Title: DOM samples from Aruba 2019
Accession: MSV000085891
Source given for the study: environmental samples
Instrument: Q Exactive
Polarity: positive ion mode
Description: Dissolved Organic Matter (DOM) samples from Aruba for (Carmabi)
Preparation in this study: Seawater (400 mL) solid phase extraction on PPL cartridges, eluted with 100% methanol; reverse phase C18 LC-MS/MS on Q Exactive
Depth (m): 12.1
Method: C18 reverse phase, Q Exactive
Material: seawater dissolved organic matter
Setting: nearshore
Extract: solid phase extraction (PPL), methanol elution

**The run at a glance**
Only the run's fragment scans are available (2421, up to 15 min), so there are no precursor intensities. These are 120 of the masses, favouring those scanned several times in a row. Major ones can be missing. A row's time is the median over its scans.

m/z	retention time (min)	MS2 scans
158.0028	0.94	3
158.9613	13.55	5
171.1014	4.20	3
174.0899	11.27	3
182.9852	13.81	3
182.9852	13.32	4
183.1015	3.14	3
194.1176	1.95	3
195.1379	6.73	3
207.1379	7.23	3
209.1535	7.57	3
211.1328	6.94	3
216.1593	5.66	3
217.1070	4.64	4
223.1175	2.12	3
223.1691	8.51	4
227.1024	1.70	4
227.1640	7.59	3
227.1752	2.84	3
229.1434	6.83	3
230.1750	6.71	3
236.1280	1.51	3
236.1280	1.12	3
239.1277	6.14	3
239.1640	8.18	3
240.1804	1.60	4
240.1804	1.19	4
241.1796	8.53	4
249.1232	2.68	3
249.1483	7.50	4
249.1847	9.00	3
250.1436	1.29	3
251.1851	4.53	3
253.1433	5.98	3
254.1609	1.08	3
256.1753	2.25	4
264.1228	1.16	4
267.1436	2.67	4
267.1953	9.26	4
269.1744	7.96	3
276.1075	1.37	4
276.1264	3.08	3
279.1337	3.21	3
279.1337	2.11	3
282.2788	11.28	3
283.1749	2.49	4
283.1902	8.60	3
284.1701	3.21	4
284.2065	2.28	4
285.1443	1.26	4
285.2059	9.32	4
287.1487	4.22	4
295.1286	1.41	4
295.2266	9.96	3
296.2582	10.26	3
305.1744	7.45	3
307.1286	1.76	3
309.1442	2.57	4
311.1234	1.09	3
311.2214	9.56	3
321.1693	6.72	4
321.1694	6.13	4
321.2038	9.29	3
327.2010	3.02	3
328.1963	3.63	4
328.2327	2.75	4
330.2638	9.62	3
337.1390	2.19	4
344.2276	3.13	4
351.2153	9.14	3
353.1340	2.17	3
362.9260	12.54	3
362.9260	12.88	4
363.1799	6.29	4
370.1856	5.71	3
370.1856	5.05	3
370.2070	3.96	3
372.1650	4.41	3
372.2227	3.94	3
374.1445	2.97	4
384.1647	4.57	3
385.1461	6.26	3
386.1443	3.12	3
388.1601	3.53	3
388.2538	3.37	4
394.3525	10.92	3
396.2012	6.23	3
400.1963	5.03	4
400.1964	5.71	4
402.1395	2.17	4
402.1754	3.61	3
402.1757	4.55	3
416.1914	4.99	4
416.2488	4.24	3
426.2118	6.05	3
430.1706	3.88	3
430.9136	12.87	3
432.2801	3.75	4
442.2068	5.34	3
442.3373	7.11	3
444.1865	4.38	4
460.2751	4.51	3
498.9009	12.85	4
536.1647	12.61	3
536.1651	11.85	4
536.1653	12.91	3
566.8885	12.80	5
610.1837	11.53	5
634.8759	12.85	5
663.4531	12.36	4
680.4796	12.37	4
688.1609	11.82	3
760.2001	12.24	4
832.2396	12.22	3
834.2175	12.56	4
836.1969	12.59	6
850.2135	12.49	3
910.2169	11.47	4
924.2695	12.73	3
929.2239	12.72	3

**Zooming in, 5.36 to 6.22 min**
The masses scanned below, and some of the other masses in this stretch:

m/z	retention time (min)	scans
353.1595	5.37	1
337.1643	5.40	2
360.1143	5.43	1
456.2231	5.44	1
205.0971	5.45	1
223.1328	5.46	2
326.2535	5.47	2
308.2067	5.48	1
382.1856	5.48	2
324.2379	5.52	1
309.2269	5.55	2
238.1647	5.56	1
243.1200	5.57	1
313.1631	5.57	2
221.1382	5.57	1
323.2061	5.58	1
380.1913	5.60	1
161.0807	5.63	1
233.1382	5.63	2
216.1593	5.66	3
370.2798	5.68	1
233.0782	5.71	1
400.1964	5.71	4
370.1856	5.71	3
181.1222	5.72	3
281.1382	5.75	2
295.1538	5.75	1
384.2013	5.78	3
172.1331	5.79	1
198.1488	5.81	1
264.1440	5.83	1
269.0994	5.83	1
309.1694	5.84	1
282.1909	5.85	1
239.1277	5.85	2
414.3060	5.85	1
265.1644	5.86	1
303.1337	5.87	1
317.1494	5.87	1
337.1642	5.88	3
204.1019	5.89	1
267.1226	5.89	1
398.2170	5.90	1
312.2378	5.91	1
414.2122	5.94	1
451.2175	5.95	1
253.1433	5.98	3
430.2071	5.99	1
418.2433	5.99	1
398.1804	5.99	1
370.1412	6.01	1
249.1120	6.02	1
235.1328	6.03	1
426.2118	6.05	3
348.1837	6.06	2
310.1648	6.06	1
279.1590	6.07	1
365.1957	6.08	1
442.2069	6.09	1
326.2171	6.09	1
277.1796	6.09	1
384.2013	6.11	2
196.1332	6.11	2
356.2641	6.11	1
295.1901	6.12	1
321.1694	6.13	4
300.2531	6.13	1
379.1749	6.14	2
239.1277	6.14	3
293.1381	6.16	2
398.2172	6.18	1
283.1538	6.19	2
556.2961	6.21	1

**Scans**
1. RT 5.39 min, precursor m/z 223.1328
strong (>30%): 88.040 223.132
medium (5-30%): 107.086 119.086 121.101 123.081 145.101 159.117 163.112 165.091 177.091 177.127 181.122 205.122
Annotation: Neutral losses: H2O to 205.122, C2H2O to 181.122, C2H4O2 to 163.112, CH2O2 + H2O to 159.117. Ion formula C13H19O3+; adduct and structure open. Estimated probability 1.00.

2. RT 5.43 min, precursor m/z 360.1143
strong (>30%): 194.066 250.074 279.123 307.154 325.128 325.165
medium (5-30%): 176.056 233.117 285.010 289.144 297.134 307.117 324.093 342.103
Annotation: Neutral losses: 2 H2O to 324.093.

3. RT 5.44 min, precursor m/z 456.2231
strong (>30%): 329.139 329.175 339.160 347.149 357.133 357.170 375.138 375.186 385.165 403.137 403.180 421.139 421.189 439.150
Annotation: Ion C22H34NO9+, likely [M+NH4]+ of C22H30O9; structure open. Estimated probability 0.91.

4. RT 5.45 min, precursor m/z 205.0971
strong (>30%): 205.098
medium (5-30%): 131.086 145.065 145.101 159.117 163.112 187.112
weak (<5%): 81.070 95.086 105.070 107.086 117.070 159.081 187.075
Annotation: Ion C11H13N2O2+, likely [M+H]+ of C11H12N2O2; structure open. Estimated probability 0.73.

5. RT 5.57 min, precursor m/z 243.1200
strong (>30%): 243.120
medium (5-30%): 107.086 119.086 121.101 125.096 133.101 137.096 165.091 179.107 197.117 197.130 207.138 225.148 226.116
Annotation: Ion C10H20NaO5+, likely [M+Na]+ of C10H20O5; structure open. Another ion of the same compound would help confirm this. Estimated probability 0.72.

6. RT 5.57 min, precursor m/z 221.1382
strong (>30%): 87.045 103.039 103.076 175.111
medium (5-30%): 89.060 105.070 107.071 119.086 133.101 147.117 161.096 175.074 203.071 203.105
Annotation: Comes out with scan 5, and the two masses fit one molecule, C10H20O5, as [M+Na]+ there and [M+H]+ here. The ion is then C10H21O5+.

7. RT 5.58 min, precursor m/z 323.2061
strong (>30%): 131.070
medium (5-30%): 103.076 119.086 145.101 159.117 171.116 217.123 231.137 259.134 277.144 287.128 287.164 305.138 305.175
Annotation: Peaks explained: 171.116 C13H15+, 159.117 C12H15+, 131.070 C6H11O3+, 103.076 C5H11O2+. Ion formula probably C15H31O7+. Estimated probability 0.59.

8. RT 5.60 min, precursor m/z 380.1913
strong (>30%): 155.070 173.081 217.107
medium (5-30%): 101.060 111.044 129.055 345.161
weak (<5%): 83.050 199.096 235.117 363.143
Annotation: [M+NH4]+ of C16H26O9, probably O=C(O)CCCCC(=O)OCCOCCOC(=O)CCCCC(=O)O. Estimated probability 0.78. Class: Carboxylic acids and derivatives.
Candidates for C16H26O9 [M+NH4]+, with the chance of each: O=C(O)CCCCC(=O)OCCOCCOC(=O)CCCCC(=O)O 0.78; other 0.22

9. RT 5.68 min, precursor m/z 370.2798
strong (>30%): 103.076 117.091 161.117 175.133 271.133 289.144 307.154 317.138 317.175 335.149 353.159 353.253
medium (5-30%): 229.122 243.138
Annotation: Neutral losses: NH3 to 353.253. Fragment formulas: 353.253 C17H37O7+, 161.117 C8H17O3+, 117.091 C6H13O2+, 103.076 C5H11O2+. Ion C17H40NO7+, likely [M+NH4]+ of C17H36O7; structure open. Some main peaks are unassigned, so the spectrum may be mixed.

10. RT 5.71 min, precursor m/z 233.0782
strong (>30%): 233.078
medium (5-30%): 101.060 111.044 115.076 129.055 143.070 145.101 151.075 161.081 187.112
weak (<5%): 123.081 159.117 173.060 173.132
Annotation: Ion formula probably C11H14NaO4+. Estimated probability 0.54.

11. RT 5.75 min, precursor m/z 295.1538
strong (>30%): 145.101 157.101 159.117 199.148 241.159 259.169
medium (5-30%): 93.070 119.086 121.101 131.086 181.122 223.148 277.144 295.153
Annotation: Neutral losses: H2O to 277.144. Ion C16H23O5+, likely [M+H]+ of C16H22O5; structure open. A better scan would help confirm this. Estimated probability 0.78.
Candidates for C16H22O5 [M+H]+, with the chance of each: CC1=C(C=O)OC2OC3(C)CCC4C(C)CCC1C24OO3 0.11; CC=C1C(=O)OC2OC3(C)CCC4C(C)CCC1C24OO3 0.03; other 0.86

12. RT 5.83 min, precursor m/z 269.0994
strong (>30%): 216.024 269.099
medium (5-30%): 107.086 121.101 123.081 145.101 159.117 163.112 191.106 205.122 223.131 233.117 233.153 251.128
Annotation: Ion formula C11H18NaO6+; adduct and structure open. Another ion of the same compound would help confirm this. Estimated probability 0.92.

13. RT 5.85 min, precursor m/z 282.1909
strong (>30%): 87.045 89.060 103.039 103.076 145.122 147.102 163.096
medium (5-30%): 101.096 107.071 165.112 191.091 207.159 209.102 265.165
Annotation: Neutral losses: NH3 to 265.165. [M+NH4]+ of C12H24O6; best candidate, uncertain: 2-[2-[2-(2-butoxyethoxy)ethoxy]ethoxy]acetic acid, CCCCOCCOCCOCCOCC(=O)O. Estimated probability 0.52. Class: Carboxylic acids and derivatives.
Candidates for C12H24O6 [M+NH4]+, with the chance of each: 2-[2-[2-(2-butoxyethoxy)ethoxy]ethoxy]acetic acid, CCCCOCCOCCOCCOCC(=O)O 0.52; other 0.48

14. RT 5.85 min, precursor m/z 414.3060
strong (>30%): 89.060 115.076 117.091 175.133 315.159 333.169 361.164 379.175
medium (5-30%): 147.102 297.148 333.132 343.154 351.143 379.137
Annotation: Assigned product ions: 175.133 C9H19O3+, 117.091 C6H13O2+, 115.076 C6H11O2+, 89.060 C4H9O2+. Ion C19H44NO8+, likely [M+NH4]+ of C19H40O8; structure open. Some main peaks are unassigned, so the spectrum may be mixed.

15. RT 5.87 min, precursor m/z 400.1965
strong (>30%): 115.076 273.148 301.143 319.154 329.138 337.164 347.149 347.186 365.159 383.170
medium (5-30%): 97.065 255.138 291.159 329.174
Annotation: Neutral losses: NH3 to 383.170. Peaks explained: 347.149 C19H23O6+, 319.154 C18H23O5+. Ion C19H30NO8+, likely [M+NH4]+ of C19H26O8; structure open. Estimated probability 0.97.

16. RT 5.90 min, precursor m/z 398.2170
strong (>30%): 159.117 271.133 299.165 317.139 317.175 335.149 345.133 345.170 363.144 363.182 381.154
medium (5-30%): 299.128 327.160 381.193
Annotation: Neutral losses: H2O + NH3 to 363.182. Ion formula C20H32NO7+; adduct and structure open. Estimated probability 1.00.

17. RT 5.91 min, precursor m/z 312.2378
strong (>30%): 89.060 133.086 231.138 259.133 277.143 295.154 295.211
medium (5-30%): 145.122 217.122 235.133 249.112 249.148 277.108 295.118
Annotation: Neutral losses: NH3 to 295.211. Ion C14H34NO6+, likely [M+NH4]+ of C14H30O6; structure open. Some main peaks are unassigned, so the spectrum may be mixed.

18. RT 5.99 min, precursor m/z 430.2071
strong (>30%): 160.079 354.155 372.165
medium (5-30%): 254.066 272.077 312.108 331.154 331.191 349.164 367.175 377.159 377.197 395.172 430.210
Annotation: Neutral losses: H2O + NH3 to 395.172. Ion formula C20H32NO9+; adduct and structure open. A better scan would help confirm this. Estimated probability 0.94.

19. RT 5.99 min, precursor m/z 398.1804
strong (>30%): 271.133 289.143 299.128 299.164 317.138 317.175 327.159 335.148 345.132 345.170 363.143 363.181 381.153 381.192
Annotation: Neutral losses: H2O + NH3 to 363.143. Ion C19H28NO8+, likely [M+NH4]+ of C19H24O8; structure open. Estimated probability 0.94.

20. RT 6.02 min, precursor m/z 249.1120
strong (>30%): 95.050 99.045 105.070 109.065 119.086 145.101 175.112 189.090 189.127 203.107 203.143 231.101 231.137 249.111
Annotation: Neutral losses: H2O to 231.101, CH2O2 to 203.107, C2H4O2 to 189.090, C2H2O3 to 175.112. Assigned product ions: 231.101 C14H15O3+, 203.107 C13H15O2+, 109.065 C7H9O+, 99.045 C5H7O2+. Ion formula C14H17O4+; adduct and structure open. Estimated probability 0.99.

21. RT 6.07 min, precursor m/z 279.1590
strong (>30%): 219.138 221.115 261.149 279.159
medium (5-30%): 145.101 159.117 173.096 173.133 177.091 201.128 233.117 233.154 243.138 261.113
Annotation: Neutral losses: H2O to 261.149, CH2O2 to 233.154, C2H6O to 233.117, C2H4O2 to 219.138. Assigned ions: 261.149 C16H21O3+, 219.138 C14H19O2+. Ion C16H23O4+, likely [M+H]+ of C16H22O4; structure open. Estimated probability 0.87.

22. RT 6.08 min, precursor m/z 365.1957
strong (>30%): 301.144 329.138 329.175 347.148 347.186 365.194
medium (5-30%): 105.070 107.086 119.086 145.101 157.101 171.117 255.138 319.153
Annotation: Neutral losses: H2O to 347.186, 2 H2O to 329.175, C2H6O to 319.153. Ion C20H29O6+, likely [M+H]+ of C20H28O6; structure open. Estimated probability 0.86.

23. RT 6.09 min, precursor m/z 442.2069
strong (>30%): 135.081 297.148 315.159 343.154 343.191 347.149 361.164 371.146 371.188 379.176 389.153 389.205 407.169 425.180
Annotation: Fragments: 379.176 C20H27O7+, 347.149 C19H23O6+, 343.154 C20H23O5+, 315.159 C19H23O4+. Ion formula C21H32NO9+; adduct and structure open. Estimated probability 1.00.

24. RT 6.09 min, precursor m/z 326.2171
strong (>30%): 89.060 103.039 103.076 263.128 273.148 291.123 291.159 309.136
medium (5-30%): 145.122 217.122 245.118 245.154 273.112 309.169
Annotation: Ion C14H32NO7+, likely [M+NH4]+ of C14H28O7; structure open. Some main peaks are unassigned, so the spectrum may be mixed.

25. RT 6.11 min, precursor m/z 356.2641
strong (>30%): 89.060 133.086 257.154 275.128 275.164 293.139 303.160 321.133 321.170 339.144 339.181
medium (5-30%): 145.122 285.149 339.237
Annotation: Neutral losses: NH3 to 339.237. Ion C16H38NO7+, likely [M+NH4]+ of C16H34O7; structure open. Some main peaks are unassigned, so the spectrum may be mixed.

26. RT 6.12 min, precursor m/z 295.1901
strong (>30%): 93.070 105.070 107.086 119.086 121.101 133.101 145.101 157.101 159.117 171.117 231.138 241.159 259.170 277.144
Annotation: Ion formula C17H27O4+; adduct and structure open. Estimated probability 1.00.

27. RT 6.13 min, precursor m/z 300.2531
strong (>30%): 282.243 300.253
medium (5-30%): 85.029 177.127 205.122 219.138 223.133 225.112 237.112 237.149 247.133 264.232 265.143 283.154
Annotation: Neutral losses: H2O to 282.243, 2 H2O to 264.232. Assigned product ions: 282.243 C17H32NO2+, 264.232 C17H30NO+, 85.029 C4H5O2+. Ion formula C17H34NO3+; adduct and structure open.

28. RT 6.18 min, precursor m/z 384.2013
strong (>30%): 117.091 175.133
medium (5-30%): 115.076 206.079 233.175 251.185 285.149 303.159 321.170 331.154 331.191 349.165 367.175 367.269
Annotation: Ion C19H30NO7+, likely [M+NH4]+ of C19H26O7; structure open. Estimated probability 0.89.

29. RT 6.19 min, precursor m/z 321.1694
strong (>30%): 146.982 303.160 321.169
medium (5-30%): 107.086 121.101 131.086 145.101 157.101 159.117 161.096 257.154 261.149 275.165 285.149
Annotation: Neutral losses: H2O to 303.160, 2 H2O to 285.149, CH2O2 + H2O to 257.154, C6H10O5 to 159.117. Ion C18H25O5+, likely [M+H]+ of C18H24O5; structure open. Estimated probability 0.84.
Candidates for C18H24O5 [M+H]+, with the chance of each: CC12CC(=O)C3C(CCC(=O)C3(C)CCC(=O)O)C1CCC2=O 0.07; CC1=CC(=O)C2(C)C1CC(=O)C1(C)C3C(O)OC(C3C)C(O)C21 (in silico) 0.04; other 0.89

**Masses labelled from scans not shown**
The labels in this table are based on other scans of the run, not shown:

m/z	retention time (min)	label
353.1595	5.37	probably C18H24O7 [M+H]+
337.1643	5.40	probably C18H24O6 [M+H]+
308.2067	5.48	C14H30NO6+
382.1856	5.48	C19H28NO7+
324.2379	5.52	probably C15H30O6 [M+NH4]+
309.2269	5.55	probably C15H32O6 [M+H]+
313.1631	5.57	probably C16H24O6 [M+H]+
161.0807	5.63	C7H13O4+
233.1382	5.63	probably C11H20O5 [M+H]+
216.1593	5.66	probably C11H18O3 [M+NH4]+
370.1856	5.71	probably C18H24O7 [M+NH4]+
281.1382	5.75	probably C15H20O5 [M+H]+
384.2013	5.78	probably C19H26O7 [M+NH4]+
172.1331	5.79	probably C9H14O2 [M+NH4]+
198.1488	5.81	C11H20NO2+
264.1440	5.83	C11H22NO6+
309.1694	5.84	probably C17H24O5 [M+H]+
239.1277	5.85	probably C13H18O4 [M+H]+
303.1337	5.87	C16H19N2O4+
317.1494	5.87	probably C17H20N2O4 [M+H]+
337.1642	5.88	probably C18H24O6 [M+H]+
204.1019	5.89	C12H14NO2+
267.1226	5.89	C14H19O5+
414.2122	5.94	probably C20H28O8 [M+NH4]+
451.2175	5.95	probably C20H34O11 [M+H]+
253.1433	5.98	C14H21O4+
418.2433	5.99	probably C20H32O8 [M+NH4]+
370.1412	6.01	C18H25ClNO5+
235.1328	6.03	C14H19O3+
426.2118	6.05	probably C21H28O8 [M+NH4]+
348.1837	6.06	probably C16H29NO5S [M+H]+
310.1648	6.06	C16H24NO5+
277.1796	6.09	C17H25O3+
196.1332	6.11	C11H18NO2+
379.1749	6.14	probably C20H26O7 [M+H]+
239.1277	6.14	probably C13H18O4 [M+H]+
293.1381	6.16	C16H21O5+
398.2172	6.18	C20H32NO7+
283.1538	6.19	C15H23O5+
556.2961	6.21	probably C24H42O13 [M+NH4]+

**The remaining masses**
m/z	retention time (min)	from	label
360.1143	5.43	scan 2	unknown
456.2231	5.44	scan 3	probably C22H30O9 [M+NH4]+
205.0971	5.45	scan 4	probably C11H12N2O2 [M+H]+
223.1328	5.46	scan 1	C13H19O3+
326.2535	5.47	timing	probably [M+NH4]+ of the molecule that gives 309.2269 (C15H32O6)
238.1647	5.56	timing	probably [M+NH4]+ of the molecule that gives 221.1382 (C10H20O5)
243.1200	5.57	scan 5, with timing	probably [M+Na]+ of the molecule that gives 221.1382 (C10H20O5)
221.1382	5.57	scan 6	probably C10H20O5 [M+H]+
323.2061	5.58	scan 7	tentatively C15H31O7+
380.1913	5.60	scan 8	likely O=C(O)CCCCC(=O)OCCOCCOC(=O)CCCCC(=O)O, C16H26O9 [M+NH4]+, usually a lab contaminant
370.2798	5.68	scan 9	probably C17H36O7 [M+NH4]+ (the spectrum may be mixed)
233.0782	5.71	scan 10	tentatively C11H14NaO4+
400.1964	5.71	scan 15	probably C19H26O8 [M+NH4]+
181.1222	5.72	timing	probably [M+H-H2O]+ of the molecule that gives 216.1593 (C11H18O3)
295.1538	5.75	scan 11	probably C16H22O5 [M+H]+
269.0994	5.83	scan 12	probably C11H18NaO6+
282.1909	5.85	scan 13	tentatively 2-[2-[2-(2-butoxyethoxy)ethoxy]ethoxy]acetic acid, C12H24O6 [M+NH4]+, usually a lab contaminant
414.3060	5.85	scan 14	probably C19H40O8 [M+NH4]+ (the spectrum may be mixed)
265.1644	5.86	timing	probably [M+H]+ of the molecule that gives 282.1909 (C12H24O6), usually a lab contaminant
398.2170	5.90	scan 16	C20H32NO7+
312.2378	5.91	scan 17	probably C14H30O6 [M+NH4]+ (the spectrum may be mixed)
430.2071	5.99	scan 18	probably C20H32NO9+
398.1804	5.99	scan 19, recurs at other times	probably C19H24O8 [M+NH4]+ (perhaps background, or a peak's tail)
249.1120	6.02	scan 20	C14H17O4+
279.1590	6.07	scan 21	probably C16H22O4 [M+H]+
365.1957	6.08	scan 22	probably C20H28O6 [M+H]+
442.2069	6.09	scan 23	C21H32NO9+
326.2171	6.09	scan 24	probably C14H28O7 [M+NH4]+ (the spectrum may be mixed)
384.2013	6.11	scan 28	probably C19H26O7 [M+NH4]+
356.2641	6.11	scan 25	probably C16H34O7 [M+NH4]+ (the spectrum may be mixed)
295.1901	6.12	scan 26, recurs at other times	C17H27O4+ (perhaps background, or a peak's tail)
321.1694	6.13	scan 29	probably C18H24O5 [M+H]+
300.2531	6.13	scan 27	probably C17H34NO3+

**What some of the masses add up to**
- At 5.55 min, 2 masses probably come from one molecule, C15H32O6: 309.2269 [M+H]+ and 326.2535 [M+NH4]+.
- At 5.57 min, 3 masses probably come from one molecule, C10H20O5: 221.1382 [M+H]+, 243.1200 [M+Na]+ and 238.1647 [M+NH4]+.
- At 5.66 min, 2 masses probably come from one molecule, C11H18O3: 216.1593 [M+NH4]+ and 181.1222 [M+H-H2O]+.
- At 5.85 min, 2 masses probably come from one molecule, tentatively 2-[2-[2-(2-butoxyethoxy)ethoxy]ethoxy]acetic acid (C12H24O6), usually a lab contaminant: 282.1909 [M+NH4]+ and 265.1644 [M+H]+.